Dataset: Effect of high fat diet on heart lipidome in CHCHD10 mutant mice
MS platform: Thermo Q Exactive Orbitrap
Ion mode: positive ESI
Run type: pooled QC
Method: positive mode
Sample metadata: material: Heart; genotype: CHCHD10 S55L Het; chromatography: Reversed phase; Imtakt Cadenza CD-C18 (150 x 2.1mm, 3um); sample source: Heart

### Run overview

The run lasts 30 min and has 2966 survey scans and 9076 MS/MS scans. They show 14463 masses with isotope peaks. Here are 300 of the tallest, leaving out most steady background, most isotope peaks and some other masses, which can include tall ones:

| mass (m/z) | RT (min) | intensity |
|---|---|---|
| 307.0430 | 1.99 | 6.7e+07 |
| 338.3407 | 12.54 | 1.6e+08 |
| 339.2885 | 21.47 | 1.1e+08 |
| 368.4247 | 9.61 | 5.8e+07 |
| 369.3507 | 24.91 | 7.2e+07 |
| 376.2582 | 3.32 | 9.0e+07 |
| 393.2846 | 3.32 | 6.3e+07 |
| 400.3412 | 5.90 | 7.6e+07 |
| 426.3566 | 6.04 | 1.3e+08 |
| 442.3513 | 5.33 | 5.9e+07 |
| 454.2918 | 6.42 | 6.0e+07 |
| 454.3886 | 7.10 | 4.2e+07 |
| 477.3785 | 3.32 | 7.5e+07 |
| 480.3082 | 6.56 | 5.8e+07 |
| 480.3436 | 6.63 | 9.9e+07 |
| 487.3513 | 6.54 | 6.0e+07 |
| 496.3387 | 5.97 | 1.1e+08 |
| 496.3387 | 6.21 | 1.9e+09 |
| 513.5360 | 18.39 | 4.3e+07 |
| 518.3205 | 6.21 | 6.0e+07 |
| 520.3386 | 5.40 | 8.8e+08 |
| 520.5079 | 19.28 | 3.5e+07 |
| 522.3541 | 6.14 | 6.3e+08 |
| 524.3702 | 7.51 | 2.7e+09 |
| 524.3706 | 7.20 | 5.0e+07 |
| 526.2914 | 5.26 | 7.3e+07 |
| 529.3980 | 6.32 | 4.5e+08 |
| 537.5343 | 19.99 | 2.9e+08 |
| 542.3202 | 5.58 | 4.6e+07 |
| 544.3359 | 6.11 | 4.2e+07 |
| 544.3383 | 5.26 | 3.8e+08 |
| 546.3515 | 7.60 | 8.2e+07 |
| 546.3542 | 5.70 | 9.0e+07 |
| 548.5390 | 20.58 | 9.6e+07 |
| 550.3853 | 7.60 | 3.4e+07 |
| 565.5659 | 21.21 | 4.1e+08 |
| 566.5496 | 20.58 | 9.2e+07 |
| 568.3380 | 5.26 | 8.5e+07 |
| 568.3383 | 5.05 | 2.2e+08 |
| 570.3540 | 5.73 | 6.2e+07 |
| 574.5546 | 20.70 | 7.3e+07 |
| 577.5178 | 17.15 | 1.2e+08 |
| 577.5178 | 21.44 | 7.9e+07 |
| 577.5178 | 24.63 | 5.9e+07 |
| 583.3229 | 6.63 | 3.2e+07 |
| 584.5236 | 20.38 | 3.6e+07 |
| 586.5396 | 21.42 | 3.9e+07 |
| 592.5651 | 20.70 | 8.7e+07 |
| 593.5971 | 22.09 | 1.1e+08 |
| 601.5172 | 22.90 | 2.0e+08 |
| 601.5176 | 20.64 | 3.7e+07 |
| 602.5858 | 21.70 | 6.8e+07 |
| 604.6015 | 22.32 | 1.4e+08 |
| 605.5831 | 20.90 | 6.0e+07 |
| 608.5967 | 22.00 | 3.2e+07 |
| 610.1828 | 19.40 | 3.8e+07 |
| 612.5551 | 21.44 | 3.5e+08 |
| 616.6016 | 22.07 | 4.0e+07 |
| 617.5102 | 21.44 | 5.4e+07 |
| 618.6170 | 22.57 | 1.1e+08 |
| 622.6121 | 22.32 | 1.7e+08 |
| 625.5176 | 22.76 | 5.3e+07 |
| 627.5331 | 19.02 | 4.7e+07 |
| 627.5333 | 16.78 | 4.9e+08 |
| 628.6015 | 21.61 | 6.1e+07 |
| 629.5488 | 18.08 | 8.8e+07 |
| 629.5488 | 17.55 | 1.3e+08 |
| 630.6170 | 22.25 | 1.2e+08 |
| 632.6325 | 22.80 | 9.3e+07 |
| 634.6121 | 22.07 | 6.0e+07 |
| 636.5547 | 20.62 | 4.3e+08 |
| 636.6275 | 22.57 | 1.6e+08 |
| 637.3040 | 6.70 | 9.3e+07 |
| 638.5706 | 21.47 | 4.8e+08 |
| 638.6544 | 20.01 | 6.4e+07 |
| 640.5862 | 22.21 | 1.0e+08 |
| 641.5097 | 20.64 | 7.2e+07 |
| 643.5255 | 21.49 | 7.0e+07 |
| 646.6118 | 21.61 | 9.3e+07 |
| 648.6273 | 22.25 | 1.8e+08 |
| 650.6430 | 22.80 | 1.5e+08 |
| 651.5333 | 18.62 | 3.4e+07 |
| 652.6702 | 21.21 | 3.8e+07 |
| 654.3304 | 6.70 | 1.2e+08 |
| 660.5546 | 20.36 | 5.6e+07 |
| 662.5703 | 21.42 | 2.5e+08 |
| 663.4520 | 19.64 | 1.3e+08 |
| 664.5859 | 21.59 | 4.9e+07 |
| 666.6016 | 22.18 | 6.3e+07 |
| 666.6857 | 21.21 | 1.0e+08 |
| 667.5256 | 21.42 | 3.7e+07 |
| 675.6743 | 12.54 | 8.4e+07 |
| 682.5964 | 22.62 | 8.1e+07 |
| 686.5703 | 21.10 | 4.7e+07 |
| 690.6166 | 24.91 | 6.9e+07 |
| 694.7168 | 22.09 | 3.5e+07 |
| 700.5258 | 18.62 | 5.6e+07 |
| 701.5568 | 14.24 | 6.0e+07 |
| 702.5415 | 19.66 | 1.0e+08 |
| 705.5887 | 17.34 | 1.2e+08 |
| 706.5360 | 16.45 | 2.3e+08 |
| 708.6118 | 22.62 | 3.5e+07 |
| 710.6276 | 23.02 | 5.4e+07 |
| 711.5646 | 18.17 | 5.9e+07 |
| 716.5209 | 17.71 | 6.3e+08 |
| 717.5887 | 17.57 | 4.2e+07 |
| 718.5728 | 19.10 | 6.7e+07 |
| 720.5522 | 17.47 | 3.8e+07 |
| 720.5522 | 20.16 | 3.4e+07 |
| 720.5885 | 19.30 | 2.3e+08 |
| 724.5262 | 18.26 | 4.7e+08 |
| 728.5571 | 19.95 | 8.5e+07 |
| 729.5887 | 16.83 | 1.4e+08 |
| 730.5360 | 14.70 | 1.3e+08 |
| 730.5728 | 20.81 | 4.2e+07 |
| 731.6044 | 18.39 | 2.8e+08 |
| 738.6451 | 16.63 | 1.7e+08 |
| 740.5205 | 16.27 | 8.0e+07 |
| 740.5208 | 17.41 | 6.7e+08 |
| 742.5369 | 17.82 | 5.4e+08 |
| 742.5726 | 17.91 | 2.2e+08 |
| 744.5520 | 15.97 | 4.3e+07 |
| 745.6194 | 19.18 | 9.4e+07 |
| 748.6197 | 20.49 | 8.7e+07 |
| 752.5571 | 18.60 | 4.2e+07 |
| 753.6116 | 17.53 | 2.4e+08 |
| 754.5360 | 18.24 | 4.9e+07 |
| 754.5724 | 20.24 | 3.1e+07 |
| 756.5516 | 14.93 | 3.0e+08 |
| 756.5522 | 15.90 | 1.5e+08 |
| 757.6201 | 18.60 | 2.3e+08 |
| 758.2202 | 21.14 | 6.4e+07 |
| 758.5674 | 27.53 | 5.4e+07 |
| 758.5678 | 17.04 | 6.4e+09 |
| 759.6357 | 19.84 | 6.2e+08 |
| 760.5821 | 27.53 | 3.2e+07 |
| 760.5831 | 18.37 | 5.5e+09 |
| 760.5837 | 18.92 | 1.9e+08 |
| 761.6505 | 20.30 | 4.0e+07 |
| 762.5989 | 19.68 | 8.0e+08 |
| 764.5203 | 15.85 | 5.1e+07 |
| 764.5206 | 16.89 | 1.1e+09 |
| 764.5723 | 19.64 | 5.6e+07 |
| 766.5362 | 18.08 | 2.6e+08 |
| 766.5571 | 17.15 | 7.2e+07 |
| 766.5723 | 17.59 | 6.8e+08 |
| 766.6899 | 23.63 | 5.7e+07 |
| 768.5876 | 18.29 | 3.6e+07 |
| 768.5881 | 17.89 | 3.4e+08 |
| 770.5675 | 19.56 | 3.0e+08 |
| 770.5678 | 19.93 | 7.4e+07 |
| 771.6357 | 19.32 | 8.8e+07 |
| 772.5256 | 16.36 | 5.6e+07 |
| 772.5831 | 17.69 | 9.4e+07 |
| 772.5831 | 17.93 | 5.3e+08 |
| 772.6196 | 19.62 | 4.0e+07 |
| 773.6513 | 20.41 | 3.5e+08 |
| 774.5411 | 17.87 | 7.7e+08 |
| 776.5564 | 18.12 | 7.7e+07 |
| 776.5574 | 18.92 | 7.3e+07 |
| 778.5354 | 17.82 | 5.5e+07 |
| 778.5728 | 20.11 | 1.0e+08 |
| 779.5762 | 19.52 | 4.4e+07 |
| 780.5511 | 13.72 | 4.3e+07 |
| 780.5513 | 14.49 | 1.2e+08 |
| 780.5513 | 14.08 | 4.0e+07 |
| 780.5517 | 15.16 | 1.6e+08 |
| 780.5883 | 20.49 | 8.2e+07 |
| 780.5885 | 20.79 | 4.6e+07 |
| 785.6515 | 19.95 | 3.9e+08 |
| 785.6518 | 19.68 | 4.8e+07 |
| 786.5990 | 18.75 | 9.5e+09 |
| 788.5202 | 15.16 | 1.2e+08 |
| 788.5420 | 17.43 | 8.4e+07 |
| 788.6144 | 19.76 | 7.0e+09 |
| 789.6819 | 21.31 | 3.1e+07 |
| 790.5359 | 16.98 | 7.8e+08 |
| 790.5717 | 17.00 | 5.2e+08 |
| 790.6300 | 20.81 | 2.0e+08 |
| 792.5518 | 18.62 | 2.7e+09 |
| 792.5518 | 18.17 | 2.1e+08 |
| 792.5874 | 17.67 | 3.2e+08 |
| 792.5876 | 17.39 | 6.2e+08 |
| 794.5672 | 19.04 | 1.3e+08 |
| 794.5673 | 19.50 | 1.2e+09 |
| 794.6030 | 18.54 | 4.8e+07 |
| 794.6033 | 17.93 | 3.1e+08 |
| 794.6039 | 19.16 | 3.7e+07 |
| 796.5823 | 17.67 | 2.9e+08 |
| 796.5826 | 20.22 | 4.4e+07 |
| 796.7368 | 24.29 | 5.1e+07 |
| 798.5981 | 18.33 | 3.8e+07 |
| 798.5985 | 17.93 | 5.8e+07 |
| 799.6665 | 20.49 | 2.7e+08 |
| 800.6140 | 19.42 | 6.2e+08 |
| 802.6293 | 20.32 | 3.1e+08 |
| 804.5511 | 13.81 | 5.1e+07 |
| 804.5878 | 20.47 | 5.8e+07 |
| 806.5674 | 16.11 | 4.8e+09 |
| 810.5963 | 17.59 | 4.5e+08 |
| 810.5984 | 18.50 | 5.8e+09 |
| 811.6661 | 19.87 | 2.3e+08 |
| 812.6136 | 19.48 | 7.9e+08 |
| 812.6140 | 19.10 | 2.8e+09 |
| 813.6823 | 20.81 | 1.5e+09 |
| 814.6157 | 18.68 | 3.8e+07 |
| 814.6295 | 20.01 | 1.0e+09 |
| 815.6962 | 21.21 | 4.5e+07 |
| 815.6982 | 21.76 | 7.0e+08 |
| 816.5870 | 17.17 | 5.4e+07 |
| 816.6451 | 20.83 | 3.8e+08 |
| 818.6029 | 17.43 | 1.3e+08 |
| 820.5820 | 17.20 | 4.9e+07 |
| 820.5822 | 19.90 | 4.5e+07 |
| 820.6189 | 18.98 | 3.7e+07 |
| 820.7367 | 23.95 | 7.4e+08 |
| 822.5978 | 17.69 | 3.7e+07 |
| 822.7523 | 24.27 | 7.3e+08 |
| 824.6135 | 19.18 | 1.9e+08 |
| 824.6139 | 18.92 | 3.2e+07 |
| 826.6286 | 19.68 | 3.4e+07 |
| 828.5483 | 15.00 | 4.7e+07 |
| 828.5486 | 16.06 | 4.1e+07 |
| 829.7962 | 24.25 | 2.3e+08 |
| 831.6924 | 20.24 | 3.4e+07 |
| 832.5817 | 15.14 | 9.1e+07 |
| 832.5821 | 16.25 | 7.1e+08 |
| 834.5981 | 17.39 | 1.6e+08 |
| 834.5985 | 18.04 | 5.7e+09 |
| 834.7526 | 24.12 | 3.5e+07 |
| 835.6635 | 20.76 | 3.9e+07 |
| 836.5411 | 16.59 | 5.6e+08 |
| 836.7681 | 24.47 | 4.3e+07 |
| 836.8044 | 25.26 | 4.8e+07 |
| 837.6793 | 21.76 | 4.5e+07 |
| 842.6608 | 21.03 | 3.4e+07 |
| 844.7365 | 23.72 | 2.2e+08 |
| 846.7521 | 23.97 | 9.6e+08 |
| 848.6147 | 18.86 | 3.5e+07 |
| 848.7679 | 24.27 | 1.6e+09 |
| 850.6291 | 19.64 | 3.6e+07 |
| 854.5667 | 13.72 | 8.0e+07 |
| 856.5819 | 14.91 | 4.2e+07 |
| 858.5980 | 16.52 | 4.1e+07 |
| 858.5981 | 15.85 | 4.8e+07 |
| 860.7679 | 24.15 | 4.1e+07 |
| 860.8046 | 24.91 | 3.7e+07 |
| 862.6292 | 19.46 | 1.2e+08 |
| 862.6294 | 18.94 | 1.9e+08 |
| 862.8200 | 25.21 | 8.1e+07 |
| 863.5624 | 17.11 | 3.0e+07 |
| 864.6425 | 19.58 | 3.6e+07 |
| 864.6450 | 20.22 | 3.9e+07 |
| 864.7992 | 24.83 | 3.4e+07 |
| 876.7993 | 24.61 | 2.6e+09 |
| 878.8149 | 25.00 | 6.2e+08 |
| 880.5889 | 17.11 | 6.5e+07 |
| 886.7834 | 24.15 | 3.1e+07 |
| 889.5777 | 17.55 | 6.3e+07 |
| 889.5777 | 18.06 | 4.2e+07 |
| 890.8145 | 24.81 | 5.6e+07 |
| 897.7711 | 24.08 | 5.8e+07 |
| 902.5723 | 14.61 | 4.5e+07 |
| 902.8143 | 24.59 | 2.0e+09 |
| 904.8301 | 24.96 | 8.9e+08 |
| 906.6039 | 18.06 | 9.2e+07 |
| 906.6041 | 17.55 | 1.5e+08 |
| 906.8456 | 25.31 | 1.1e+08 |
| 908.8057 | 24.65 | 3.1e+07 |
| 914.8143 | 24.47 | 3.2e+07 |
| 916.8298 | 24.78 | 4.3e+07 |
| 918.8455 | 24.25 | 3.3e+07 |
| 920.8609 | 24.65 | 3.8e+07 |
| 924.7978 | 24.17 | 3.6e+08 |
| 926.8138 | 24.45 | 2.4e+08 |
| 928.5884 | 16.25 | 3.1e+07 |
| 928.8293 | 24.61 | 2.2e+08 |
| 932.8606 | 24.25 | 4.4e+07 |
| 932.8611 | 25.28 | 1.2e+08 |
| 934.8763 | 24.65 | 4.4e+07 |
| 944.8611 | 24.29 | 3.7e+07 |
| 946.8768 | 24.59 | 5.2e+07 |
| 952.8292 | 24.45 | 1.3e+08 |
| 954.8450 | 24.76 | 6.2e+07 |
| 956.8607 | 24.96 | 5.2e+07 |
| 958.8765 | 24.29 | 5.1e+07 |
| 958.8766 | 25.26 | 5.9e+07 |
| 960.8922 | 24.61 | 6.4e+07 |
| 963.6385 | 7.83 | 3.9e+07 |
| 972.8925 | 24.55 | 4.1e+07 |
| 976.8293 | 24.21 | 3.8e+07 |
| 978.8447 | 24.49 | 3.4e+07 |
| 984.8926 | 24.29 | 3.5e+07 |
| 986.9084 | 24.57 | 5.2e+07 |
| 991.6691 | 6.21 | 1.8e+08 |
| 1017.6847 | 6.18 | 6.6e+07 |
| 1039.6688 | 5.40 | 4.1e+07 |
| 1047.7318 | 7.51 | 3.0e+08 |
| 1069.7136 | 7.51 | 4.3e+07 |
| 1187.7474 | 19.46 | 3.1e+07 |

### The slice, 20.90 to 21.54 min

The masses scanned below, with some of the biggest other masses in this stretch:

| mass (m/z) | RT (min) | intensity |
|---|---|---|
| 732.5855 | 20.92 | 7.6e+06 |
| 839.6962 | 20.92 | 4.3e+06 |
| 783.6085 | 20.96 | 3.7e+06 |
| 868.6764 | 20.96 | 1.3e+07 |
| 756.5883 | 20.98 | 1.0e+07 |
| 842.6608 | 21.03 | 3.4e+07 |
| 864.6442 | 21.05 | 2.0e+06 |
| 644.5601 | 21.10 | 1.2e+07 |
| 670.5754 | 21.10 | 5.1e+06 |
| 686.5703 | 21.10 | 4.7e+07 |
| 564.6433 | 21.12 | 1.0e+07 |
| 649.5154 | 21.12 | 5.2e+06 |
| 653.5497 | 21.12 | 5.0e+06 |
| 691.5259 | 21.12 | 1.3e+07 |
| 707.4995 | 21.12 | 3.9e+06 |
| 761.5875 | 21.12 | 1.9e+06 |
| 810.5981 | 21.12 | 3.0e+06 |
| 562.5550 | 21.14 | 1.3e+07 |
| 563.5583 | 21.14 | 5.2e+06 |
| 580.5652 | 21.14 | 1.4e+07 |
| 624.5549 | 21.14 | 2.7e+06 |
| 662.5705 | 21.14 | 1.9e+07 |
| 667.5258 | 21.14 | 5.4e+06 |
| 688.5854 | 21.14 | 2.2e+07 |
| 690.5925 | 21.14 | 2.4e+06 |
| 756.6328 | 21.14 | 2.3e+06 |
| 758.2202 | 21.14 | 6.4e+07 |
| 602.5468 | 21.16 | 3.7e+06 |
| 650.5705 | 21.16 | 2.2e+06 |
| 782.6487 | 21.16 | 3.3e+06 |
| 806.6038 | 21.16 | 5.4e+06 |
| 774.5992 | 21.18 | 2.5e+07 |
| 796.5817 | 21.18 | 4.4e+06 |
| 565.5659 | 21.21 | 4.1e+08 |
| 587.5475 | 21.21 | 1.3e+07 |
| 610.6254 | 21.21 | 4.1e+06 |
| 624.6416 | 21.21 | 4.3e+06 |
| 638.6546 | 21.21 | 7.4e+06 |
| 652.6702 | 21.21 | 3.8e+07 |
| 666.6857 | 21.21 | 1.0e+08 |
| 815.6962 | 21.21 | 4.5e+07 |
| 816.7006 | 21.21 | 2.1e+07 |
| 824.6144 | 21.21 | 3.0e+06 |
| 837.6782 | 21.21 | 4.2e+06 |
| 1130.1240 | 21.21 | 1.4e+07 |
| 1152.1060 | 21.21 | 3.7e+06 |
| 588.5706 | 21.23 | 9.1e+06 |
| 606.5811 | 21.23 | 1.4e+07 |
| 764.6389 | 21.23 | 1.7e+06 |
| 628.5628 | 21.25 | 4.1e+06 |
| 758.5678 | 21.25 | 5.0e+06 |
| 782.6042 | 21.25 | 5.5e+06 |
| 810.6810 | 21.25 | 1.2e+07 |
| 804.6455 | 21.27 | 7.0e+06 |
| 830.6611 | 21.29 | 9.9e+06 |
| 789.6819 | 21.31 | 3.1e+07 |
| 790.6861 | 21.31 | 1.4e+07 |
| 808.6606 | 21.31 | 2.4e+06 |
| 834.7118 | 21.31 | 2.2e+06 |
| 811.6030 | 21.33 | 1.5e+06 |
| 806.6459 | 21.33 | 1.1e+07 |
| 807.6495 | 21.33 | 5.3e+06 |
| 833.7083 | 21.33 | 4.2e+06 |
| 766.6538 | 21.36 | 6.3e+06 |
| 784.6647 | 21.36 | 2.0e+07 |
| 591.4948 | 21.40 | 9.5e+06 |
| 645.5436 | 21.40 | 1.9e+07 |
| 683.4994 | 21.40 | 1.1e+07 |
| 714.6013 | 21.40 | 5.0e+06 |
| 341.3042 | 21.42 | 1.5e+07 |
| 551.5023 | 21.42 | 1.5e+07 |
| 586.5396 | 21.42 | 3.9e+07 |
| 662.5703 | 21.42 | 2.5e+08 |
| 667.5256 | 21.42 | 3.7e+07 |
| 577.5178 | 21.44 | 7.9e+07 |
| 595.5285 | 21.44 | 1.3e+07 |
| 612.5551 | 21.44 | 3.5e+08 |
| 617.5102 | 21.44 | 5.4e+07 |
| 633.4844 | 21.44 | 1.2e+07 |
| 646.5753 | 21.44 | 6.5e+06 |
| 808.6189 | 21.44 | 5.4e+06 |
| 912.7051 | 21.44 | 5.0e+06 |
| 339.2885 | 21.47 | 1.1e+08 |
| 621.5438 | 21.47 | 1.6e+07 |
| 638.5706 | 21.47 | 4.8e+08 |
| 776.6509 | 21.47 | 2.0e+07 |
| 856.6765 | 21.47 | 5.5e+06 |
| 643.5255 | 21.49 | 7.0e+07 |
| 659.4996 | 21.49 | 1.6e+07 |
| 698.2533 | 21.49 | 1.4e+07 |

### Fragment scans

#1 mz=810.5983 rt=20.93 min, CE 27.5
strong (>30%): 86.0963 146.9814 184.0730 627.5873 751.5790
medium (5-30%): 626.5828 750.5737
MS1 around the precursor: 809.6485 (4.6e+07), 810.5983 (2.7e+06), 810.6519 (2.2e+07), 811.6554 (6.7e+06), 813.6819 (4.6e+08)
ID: C46H85NO8P+; most likely C46H84NO8P as [M+H]+. No structure assigned. Class: Glycerophospholipids. The spectrum may be mixed.
Assigned peaks: 86.0963 C5H12N+

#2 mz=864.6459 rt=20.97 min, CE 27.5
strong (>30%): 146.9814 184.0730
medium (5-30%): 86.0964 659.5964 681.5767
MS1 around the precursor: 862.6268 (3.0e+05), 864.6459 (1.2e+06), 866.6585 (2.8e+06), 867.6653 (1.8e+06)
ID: Best ion formula, uncertain: C48H92NNaO8P+. Class: Glycerophospholipids.
Assigned peaks: 659.5964 C43H79O4+; 146.9814 C2H5NaO4P+; 86.0964 C5H12N+

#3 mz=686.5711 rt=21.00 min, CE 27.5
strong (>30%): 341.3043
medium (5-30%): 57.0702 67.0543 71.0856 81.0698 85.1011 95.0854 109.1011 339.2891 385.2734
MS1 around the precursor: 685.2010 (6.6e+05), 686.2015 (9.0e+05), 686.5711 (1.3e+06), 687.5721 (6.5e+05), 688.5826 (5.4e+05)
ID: diacylglycerol; DG 18:0_22:6; C43H72O5; [M+NH4]+.
Assigned peaks: 385.2734 C25H37O3+; 341.3043 C21H41O3+; 339.2891 C21H39O3+; 109.1011 C8H13+; 95.0854 C7H11+; 85.1011 C6H13+; 81.0698 C6H9+; 71.0856 C5H11+; 67.0543 C5H7+; 57.0702 C4H9+

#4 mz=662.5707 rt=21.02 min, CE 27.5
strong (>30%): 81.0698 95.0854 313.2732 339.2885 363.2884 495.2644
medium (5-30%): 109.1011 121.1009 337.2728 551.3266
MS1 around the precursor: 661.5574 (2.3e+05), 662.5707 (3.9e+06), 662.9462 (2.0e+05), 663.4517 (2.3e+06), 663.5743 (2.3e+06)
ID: [M+NH4]+ of DG 18:1_20:3, C41H72O5 (rule-based lipid annotation).
Assigned peaks: 363.2884 C23H39O3+; 339.2885 C21H39O3+; 337.2728 C21H37O3+; 313.2732 C19H37O3+; 121.1009 C9H13+; 109.1011 C8H13+; 95.0854 C7H11+; 81.0698 C6H9+

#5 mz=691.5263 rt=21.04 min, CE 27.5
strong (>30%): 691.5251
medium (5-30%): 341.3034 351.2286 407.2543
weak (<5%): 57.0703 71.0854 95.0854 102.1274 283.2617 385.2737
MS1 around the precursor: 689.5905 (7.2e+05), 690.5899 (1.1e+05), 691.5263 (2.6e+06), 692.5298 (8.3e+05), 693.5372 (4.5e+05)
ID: Elutes with scan 3, and together they fit one molecule, C43H72O5, as [M+NH4]+ there and [M+Na]+ here. So this ion is probably C43H72NaO5+.
Assigned peaks: 691.5251 precursor; 407.2543 C25H36NaO3+; 385.2737 C25H37O3+; 351.2286 C22H32NaO2+; 341.3034 C21H41O3+; 283.2617 C18H35O2+; 95.0854 C7H11+; 71.0854 C5H11+; 57.0703 C4H9+

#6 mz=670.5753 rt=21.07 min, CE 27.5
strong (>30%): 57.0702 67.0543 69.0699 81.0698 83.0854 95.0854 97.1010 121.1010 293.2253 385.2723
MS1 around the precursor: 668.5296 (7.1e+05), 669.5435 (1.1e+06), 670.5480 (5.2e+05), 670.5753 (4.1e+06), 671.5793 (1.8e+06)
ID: Ion formula C43H76NO4+; adduct and structure open. Class: Glycerolipids.
Assigned peaks: 385.2723 C25H37O3+; 293.2253 C22H29+; 121.1010 C9H13+; 97.1010 C7H13+; 95.0854 C7H11+; 83.0854 C6H11+; 81.0698 C6H9+; 69.0699 C5H9+; 67.0543 C5H7+; 57.0702 C4H9+

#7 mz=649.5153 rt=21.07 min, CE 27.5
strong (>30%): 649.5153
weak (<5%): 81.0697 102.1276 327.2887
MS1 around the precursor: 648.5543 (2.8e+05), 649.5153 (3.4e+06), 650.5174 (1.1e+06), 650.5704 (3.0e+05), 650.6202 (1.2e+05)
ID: Best ion formula, uncertain: C41H70NaO4+.
Assigned peaks: 649.5153 precursor; 327.2887 C20H39O3+; 81.0697 C6H9+

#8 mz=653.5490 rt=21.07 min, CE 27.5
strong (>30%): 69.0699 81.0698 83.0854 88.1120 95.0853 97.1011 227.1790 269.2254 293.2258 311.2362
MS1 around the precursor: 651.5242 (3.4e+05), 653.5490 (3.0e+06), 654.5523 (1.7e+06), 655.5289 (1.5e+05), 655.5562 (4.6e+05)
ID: Best ion formula, uncertain: C43H73O4+.
Assigned peaks: 311.2362 C22H31O+; 293.2258 C22H29+; 269.2254 C20H29+; 227.1790 C17H23+; 97.1011 C7H13+; 95.0853 C7H11+; 83.0854 C6H11+; 81.0698 C6H9+; 69.0699 C5H9+

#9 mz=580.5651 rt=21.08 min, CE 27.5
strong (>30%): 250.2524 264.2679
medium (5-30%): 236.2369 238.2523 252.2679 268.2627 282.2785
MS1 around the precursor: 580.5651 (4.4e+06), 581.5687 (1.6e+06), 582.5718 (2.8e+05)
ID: [M+H]+ of Cer 37:1;O2, C37H73NO3 (rule-based lipid annotation).
Assigned peaks: 282.2785 C18H36NO+; 268.2627 C17H34NO+; 264.2679 C18H34N+; 252.2679 C17H34N+; 250.2524 C17H32N+; 238.2523 C16H32N+; 236.2369 C16H30N+

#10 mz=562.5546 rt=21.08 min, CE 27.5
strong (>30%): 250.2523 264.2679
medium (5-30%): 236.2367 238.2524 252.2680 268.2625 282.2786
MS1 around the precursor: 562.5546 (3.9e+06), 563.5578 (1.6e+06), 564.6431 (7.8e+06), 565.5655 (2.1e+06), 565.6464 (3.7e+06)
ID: Elutes with scan 9, and together they fit one molecule, C37H73NO3, as [M+H]+ there and [M+H-H2O]+ here. Level 3: Cer 37:1;O2 | C37H73NO3 | [M+H-H2O]+.
Assigned peaks: 282.2786 C18H36NO+; 268.2625 C17H34NO+; 264.2679 C18H34N+; 252.2680 C17H34N+; 250.2523 C17H32N+; 238.2524 C16H32N+; 236.2367 C16H30N+

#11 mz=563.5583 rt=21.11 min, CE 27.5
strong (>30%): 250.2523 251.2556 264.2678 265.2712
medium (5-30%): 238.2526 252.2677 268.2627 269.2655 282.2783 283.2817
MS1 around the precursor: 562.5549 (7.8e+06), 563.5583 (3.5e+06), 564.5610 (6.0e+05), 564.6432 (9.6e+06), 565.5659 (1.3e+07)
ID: [M+H-H2O]+ of Cer 37:1;O2, C37H73NO3. The selected precursor is its M+1 isotope peak.

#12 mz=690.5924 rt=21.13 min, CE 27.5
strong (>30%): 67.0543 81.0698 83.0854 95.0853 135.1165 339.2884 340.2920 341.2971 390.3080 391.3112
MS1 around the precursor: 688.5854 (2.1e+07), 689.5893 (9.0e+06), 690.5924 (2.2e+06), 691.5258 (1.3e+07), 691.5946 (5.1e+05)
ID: Small ions: 135.1165 C10H15+, 95.0853 C7H11+, 83.0854 C6H11+, 81.0698 C6H9+, 67.0543 C5H7+. Formula: undetermined. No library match.

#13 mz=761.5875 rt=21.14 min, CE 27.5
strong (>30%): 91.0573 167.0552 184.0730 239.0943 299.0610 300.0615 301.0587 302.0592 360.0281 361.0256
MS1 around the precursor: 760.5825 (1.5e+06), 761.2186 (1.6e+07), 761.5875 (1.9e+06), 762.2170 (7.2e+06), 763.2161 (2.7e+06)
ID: Best ion formula, uncertain: C42H83NO8P+. The selected precursor is its M+1 isotope peak. The spectrum may be mixed.

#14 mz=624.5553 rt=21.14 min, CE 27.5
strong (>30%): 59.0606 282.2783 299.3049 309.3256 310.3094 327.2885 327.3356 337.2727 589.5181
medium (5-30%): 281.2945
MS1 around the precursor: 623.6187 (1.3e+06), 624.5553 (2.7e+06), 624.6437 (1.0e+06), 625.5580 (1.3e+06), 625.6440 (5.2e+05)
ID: Ion formula C38H74NO5+; adduct and structure open. Class: Glycerolipids.
Assigned peaks: 589.5181 C38H69O4+ loss of H2O + NH3; 337.2727 C21H37O3+; 327.2885 C20H39O3+; 310.3094 C20H40NO+; 282.2783 C18H36NO+

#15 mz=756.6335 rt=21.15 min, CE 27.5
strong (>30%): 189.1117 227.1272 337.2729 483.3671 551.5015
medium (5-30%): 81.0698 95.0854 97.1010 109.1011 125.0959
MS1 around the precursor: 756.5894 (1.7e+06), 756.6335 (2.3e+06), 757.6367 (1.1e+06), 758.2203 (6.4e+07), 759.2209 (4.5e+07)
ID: Formula C44H85NO8 ([M+H]+), rings plus double bonds: 3. No structure assigned.
Assigned peaks: 551.5015 C35H67O4+; 483.3671 C28H51O6+; 337.2729 C21H37O3+; 227.1272 C12H19O4+; 189.1117 C9H17O4+; 125.0959 C8H13O+; 109.1011 C8H13+; 97.1010 C7H13+; 95.0854 C7H11+; 81.0698 C6H9+

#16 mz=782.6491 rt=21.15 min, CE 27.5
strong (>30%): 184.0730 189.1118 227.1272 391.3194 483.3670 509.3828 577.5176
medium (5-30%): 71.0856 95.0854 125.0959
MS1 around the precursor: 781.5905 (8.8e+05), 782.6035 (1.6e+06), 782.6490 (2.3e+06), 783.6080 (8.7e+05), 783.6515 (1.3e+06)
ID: Small ions: 125.0959 C8H13O+, 95.0854 C7H11+, 71.0856 C5H11+. Formula: undetermined. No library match. The spectrum may be mixed.

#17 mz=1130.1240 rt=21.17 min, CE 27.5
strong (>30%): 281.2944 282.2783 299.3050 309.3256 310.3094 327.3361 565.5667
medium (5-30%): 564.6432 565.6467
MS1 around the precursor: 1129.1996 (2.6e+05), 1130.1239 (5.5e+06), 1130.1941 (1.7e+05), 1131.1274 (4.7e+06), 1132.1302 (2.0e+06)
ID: Ion formula C72H145N4O4+; adduct and structure open.
Assigned peaks: 327.3361 C20H43N2O+; 310.3094 C20H40NO+; 309.3256 C20H41N2+; 299.3050 C18H39N2O+; 282.2783 C18H36NO+; 281.2944 C18H37N2+

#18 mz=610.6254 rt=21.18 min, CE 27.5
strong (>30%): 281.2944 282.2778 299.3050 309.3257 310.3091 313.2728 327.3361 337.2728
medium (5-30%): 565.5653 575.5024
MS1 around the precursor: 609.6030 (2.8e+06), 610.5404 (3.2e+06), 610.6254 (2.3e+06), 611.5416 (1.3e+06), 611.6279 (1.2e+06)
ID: Formula: undetermined. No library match. The spectrum may be mixed.

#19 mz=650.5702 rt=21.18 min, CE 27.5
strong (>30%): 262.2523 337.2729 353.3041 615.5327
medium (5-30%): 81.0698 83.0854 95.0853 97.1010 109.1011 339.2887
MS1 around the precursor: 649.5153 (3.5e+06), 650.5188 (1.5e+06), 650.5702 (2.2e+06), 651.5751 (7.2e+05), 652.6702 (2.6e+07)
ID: Ion formula C40H76NO5+; adduct and structure open. Class: Glycerolipids.
Assigned peaks: 615.5327 C40H71O4+ loss of H2O + NH3; 353.3041 C22H41O3+; 339.2887 C21H39O3+; 337.2729 C21H37O3+; 262.2523 C18H32N+; 109.1011 C8H13+; 97.1010 C7H13+; 95.0853 C7H11+; 83.0854 C6H11+; 81.0698 C6H9+

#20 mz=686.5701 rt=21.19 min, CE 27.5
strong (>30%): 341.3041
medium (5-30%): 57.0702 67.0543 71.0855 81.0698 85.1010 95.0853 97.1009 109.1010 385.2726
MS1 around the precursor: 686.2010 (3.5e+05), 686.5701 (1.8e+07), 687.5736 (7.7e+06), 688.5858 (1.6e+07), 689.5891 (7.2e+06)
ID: Best ion formula, uncertain: C43H76NO5+.
Assigned peaks: 385.2726 C25H37O3+; 341.3041 C21H41O3+; 109.1010 C8H13+; 97.1009 C7H13+; 95.0853 C7H11+; 85.1010 C6H13+; 81.0698 C6H9+; 71.0855 C5H11+; 67.0543 C5H7+; 57.0702 C4H9+

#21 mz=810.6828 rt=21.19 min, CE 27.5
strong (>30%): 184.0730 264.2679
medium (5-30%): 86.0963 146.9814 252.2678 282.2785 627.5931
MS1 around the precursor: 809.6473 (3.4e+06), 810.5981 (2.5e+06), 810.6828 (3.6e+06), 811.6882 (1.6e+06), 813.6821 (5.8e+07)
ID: Level 3: HexCer 18:1;O2/24:1 | C48H91NO8 | [M+H]+. Double-bond positions are not determined.
Assigned peaks: 627.5931 C39H79O5+; 282.2785 C18H36NO+; 264.2679 C18H34N+; 252.2678 C17H34N+

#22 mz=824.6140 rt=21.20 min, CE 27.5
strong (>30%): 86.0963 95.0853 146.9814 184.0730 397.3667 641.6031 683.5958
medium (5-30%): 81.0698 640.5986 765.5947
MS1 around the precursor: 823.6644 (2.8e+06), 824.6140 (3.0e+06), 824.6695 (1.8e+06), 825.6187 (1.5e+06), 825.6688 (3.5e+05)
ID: Ion formula C47H87NO8P+; adduct and structure open. Class: Glycerophospholipids.
Assigned peaks: 683.5958 C45H79O4+; 397.3667 C25H49O3+; 95.0853 C7H11+; 86.0963 C5H12N+; 81.0698 C6H9+

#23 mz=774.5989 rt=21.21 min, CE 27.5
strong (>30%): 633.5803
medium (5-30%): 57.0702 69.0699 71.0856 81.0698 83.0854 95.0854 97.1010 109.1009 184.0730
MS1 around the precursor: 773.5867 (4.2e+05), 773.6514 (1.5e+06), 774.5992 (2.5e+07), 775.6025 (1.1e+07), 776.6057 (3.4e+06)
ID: Ion formula C43H85NO8P+; adduct and structure open. Class: Glycerophospholipids.
Assigned peaks: 633.5803 C41H77O4+; 109.1009 C8H13+; 97.1010 C7H13+; 95.0854 C7H11+; 83.0854 C6H11+; 81.0698 C6H9+; 71.0856 C5H11+; 69.0699 C5H9+; 57.0702 C4H9+

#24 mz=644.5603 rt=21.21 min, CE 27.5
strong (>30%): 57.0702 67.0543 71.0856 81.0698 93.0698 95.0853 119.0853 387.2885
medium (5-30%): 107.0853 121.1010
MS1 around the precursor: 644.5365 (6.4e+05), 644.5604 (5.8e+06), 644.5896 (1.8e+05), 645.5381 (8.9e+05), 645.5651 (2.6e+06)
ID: Ion formula C41H74NO4+; adduct and structure open. Class: Glycerolipids.
Assigned peaks: 387.2885 C25H39O3+; 121.1010 C9H13+; 119.0853 C9H11+; 107.0853 C8H11+; 95.0853 C7H11+; 93.0698 C7H9+; 81.0698 C6H9+; 71.0856 C5H11+; 67.0543 C5H7+; 57.0702 C4H9+

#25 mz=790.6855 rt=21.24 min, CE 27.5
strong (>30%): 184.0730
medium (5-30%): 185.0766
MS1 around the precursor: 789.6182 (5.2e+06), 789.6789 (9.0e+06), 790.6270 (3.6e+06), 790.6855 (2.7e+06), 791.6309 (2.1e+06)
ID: Probably SM 40:0;O2, C45H93N2O6P, as [M+H]+. The selected precursor is its M+1 isotope peak. The spectrum may be mixed.

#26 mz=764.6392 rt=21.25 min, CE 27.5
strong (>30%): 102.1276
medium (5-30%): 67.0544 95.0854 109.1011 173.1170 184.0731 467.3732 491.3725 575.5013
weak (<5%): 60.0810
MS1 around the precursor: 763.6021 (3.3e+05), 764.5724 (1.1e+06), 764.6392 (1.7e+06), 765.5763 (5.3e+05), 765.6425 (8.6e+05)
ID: Best ion formula, uncertain: C46H86NO7+.
Assigned peaks: 575.5013 C37H67O4+; 491.3725 C30H51O5+; 467.3732 C28H51O5+; 173.1170 C9H17O3+; 109.1011 C8H13+; 95.0854 C7H11+; 67.0544 C5H7+

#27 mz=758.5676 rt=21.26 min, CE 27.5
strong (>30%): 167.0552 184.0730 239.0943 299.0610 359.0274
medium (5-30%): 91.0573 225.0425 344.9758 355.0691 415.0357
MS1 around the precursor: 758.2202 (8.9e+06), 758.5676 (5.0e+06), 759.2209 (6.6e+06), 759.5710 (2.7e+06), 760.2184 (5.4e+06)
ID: Best ion formula, uncertain: C42H81NO8P+. The spectrum may be mixed.

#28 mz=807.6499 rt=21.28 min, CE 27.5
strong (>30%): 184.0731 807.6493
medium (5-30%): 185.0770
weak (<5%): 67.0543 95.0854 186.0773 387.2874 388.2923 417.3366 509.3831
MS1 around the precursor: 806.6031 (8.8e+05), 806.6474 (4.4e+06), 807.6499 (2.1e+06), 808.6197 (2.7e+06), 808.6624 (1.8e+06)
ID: Small ions: 95.0854 C7H11+, 67.0543 C5H7+. Formula: undetermined. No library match.

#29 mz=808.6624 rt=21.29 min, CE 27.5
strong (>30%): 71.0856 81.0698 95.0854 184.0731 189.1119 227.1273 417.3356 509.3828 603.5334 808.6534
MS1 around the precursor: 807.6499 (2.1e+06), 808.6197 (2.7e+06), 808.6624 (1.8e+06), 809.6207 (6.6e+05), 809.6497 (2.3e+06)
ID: Small ions: 95.0854 C7H11+, 81.0698 C6H9+, 71.0856 C5H11+. Formula: undetermined. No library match. The spectrum may be mixed.

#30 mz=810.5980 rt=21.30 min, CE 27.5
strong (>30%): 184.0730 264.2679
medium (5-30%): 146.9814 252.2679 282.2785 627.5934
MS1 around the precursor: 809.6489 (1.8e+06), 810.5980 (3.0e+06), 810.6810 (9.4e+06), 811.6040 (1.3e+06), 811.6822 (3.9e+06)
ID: Probably PC 38:4, C46H84NO8P, as [M+H]+. A better scan would help confirm this. The spectrum may be mixed.
Assigned peaks: 282.2785 C18H36NO+; 264.2679 C18H34N+; 252.2679 C17H34N+

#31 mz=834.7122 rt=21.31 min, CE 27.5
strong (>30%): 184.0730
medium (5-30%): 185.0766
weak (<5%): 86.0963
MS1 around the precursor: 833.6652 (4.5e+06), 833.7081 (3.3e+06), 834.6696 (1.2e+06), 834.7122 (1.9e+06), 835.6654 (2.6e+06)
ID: Probably SM 42:0;O3, C47H97N2O7P, as [M+H]+. The selected precursor is its M+1 isotope peak. The spectrum may be mixed.

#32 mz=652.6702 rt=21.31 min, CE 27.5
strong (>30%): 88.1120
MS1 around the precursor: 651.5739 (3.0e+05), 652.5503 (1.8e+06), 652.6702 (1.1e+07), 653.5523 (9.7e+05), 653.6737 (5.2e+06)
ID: Small ions: 88.1120 C5H14N+. Formula candidates: C41H86N3O2+, score 0.37. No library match.

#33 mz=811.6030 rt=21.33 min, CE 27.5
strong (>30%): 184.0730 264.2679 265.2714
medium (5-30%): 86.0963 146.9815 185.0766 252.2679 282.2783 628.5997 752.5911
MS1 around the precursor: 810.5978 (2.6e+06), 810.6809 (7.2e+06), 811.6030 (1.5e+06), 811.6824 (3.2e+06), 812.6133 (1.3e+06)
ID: Probably PC 38:4, C46H84NO8P, as [M+H]+. The selected precursor is its M+1 isotope peak. The spectrum may be mixed.

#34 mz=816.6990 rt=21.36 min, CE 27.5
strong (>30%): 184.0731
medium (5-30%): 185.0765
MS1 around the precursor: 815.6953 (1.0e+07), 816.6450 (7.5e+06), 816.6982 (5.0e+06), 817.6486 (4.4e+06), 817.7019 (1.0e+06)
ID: Probably SM 42:1;O2, C47H95N2O6P, as [M+H]+. The selected precursor is its M+1 isotope peak. The spectrum may be mixed.

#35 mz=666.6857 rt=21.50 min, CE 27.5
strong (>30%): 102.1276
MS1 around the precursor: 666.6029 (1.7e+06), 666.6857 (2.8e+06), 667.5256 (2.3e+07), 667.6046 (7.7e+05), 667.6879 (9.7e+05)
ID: Small ions: 102.1276 C6H16N+. Formula candidates: C42H88N3O2+, score 0.59. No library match.

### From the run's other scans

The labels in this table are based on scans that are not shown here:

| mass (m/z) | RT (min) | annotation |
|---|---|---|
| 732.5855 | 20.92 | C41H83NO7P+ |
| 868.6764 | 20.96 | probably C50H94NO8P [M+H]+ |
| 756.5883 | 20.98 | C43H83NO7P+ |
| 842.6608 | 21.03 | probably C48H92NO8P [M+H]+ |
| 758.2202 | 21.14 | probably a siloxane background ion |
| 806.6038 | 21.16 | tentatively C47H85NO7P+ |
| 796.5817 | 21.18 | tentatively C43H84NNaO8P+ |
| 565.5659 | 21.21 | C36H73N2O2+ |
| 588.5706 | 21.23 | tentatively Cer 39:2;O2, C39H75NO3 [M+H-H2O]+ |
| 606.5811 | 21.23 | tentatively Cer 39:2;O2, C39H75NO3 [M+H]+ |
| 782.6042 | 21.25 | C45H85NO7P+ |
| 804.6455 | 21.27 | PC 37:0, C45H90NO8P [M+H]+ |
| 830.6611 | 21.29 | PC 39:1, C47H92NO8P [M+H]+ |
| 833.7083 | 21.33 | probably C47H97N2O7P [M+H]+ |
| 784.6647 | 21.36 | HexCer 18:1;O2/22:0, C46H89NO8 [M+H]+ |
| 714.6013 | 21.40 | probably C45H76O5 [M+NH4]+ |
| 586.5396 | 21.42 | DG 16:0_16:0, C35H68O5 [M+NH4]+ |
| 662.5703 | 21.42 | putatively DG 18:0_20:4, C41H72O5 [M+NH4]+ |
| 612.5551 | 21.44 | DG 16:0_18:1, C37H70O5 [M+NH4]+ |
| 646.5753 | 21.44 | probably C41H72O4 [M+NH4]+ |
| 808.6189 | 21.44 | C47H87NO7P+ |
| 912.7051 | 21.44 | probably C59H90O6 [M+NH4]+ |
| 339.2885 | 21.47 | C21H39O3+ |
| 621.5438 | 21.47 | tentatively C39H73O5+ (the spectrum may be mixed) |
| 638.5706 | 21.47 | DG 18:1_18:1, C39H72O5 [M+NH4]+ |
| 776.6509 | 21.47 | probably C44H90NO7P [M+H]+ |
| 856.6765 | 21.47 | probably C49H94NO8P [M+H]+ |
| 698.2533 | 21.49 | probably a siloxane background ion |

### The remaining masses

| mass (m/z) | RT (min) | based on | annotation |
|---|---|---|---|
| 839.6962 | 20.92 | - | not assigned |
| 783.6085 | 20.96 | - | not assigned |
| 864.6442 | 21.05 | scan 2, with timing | probably [M+Na]+ of the molecule that gives 842.6608 (C48H92NO8P) |
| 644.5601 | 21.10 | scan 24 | C41H74NO4+ |
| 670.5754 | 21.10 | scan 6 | C43H76NO4+ |
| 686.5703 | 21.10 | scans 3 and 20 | DG 18:0_22:6, C43H72O5 [M+NH4]+ |
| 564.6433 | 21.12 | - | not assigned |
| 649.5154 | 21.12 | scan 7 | tentatively C41H70NaO4+ |
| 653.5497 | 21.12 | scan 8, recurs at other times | tentatively C43H73O4+ (perhaps background, or a peak's tail) |
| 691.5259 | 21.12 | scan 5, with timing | probably [M+Na]+ of the molecule that gives 686.5703 (DG 18:0_22:6) |
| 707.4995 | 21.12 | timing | probably [M+K]+ of the molecule that gives 686.5703 (DG 18:0_22:6) |
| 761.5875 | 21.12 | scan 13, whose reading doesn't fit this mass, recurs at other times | not assigned (perhaps background, or a peak's tail) |
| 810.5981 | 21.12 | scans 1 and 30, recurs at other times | likely PC 38:4, C46H84NO8P [M+H]+ (the spectrum may be mixed) (perhaps background, or a peak's tail) |
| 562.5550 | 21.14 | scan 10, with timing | probably [M+H-H2O]+ of the molecule that gives 580.5652 (Cer 37:1;O2) |
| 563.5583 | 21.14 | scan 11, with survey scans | probably an isotope peak of 562.5550 |
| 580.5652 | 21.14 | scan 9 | Cer 37:1;O2, C37H73NO3 [M+H]+ |
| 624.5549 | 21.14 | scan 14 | C38H74NO5+ |
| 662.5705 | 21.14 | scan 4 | DG 18:1_20:3, C41H72O5 [M+NH4]+ |
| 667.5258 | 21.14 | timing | probably [M+Na]+ of the molecule that gives 662.5705 (DG 18:1_20:3) |
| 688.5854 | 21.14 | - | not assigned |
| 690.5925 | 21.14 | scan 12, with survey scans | probably an isotope peak of 688.5854 |
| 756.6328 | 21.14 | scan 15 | probably C44H85NO8 [M+H]+ |
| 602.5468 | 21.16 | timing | probably [M+Na]+ of the molecule that gives 580.5652 (Cer 37:1;O2) |
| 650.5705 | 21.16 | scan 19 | C40H76NO5+ |
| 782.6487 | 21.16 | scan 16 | not assigned |
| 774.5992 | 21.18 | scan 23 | C43H85NO8P+ |
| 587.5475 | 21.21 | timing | probably [M+Na]+ of the molecule that gives 565.5659 (C36H72N2O2) |
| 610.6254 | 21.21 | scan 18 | not assigned |
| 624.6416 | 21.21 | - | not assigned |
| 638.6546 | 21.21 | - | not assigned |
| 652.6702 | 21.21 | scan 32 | not assigned |
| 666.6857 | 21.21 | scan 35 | not assigned |
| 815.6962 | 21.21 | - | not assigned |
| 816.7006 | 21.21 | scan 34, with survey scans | probably an isotope peak of 815.6962 |
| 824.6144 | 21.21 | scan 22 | C47H87NO8P+ |
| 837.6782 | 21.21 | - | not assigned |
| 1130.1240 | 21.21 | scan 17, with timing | probably [2M+H]+ of the molecule that gives 565.5659 (C36H72N2O2) |
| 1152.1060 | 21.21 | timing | probably [2M+Na]+ of the molecule that gives 565.5659 (C36H72N2O2) |
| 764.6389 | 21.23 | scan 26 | tentatively C46H86NO7+ |
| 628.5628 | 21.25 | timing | probably [M+Na]+ of the molecule that gives 606.5811 (tentatively Cer 39:2;O2) |
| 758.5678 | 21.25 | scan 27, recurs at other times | tentatively C42H81NO8P+ (the spectrum may be mixed) (perhaps background, or a peak's tail) |
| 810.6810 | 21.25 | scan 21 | HexCer 18:1;O2/24:1, C48H91NO8 [M+H]+ |
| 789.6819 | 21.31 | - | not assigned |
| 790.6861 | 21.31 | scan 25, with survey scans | probably an isotope peak of 789.6819 |
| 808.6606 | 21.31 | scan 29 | not assigned |
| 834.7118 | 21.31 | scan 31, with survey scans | probably an isotope peak of 833.7083 |
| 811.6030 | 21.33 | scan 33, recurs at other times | perhaps an isotope peak of C46H85NO8P+ (perhaps background, or a peak's tail) |
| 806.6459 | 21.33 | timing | probably [M+Na]+ of the molecule that gives 784.6647 (HexCer 18:1;O2/22:0) |
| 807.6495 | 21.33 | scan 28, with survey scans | probably an isotope peak of 806.6459 |
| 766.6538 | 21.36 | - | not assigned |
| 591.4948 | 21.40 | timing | probably [M+Na]+ of the molecule that gives 586.5396 (DG 16:0_16:0) |
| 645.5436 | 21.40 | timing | probably [M+H]+ of the molecule that gives 662.5703 (putatively DG 18:0_20:4) |
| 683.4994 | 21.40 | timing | probably [M+K]+ of the molecule that gives 662.5703 (putatively DG 18:0_20:4) |
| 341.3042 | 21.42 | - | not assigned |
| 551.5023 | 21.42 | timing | probably [M+H-H2O]+ of the molecule that gives 586.5396 (DG 16:0_16:0) |
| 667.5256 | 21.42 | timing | probably [M+Na]+ of the molecule that gives 662.5703 (putatively DG 18:0_20:4) |
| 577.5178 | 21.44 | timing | probably [M+H-H2O]+ of the molecule that gives 612.5551 (DG 16:0_18:1) |
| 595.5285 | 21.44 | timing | probably [M+H]+ of the molecule that gives 612.5551 (DG 16:0_18:1) |
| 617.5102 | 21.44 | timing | probably [M+Na]+ of the molecule that gives 612.5551 (DG 16:0_18:1) |
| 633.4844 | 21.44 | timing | probably [M+K]+ of the molecule that gives 612.5551 (DG 16:0_18:1) |
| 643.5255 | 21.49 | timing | probably [M+Na]+ of the molecule that gives 638.5706 (DG 18:1_18:1) |
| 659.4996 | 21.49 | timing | probably [M+K]+ of the molecule that gives 638.5706 (DG 18:1_18:1) |

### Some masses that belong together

- At 21.03 min, 2 masses probably come from one molecule, C48H92NO8P: 842.6608 [M+H]+ and 864.6442 [M+Na]+.
- At 21.10 min, 3 masses probably come from one molecule, DG 18:0_22:6 (C43H72O5): 686.5703 [M+NH4]+, 691.5259 [M+Na]+ and 707.4995 [M+K]+.
- At 21.14 min, 2 masses probably come from one molecule, DG 18:1_20:3 (C41H72O5): 662.5705 [M+NH4]+ and 667.5258 [M+Na]+.
- At 21.14 min, 3 masses probably come from one molecule, Cer 37:1;O2 (C37H73NO3): 580.5652 [M+H]+, 602.5468 [M+Na]+ and 562.5550 [M+H-H2O]+.
- At 21.21 min, 4 masses probably come from one molecule, C36H72N2O2: 565.5659 [M+H]+, 587.5475 [M+Na]+, 1130.1240 [2M+H]+ and 1152.1060 [2M+Na]+.
- At 21.23 min, 2 masses probably come from one molecule, tentatively Cer 39:2;O2 (C39H75NO3): 606.5811 [M+H]+ and 628.5628 [M+Na]+.
- At 21.36 min, 2 masses probably come from one molecule, HexCer 18:1;O2/22:0 (C46H89NO8): 784.6647 [M+H]+ and 806.6459 [M+Na]+.
- At 21.42 min, 4 masses probably come from one molecule, putatively DG 18:0_20:4 (C41H72O5): 662.5703 [M+NH4]+, 645.5436 [M+H]+, 667.5256 [M+Na]+ and 683.4994 [M+K]+.
- At 21.42 min, 3 masses probably come from one molecule, DG 16:0_16:0 (C35H68O5): 586.5396 [M+NH4]+, 591.4948 [M+Na]+ and 551.5023 [M+H-H2O]+.
- At 21.44 min, 5 masses probably come from one molecule, DG 16:0_18:1 (C37H70O5): 612.5551 [M+NH4]+, 595.5285 [M+H]+, 617.5102 [M+Na]+, 633.4844 [M+K]+ and 577.5178 [M+H-H2O]+.
- At 21.47 min, 3 masses probably come from one molecule, DG 18:1_18:1 (C39H72O5): 638.5706 [M+NH4]+, 643.5255 [M+Na]+ and 659.4996 [M+K]+.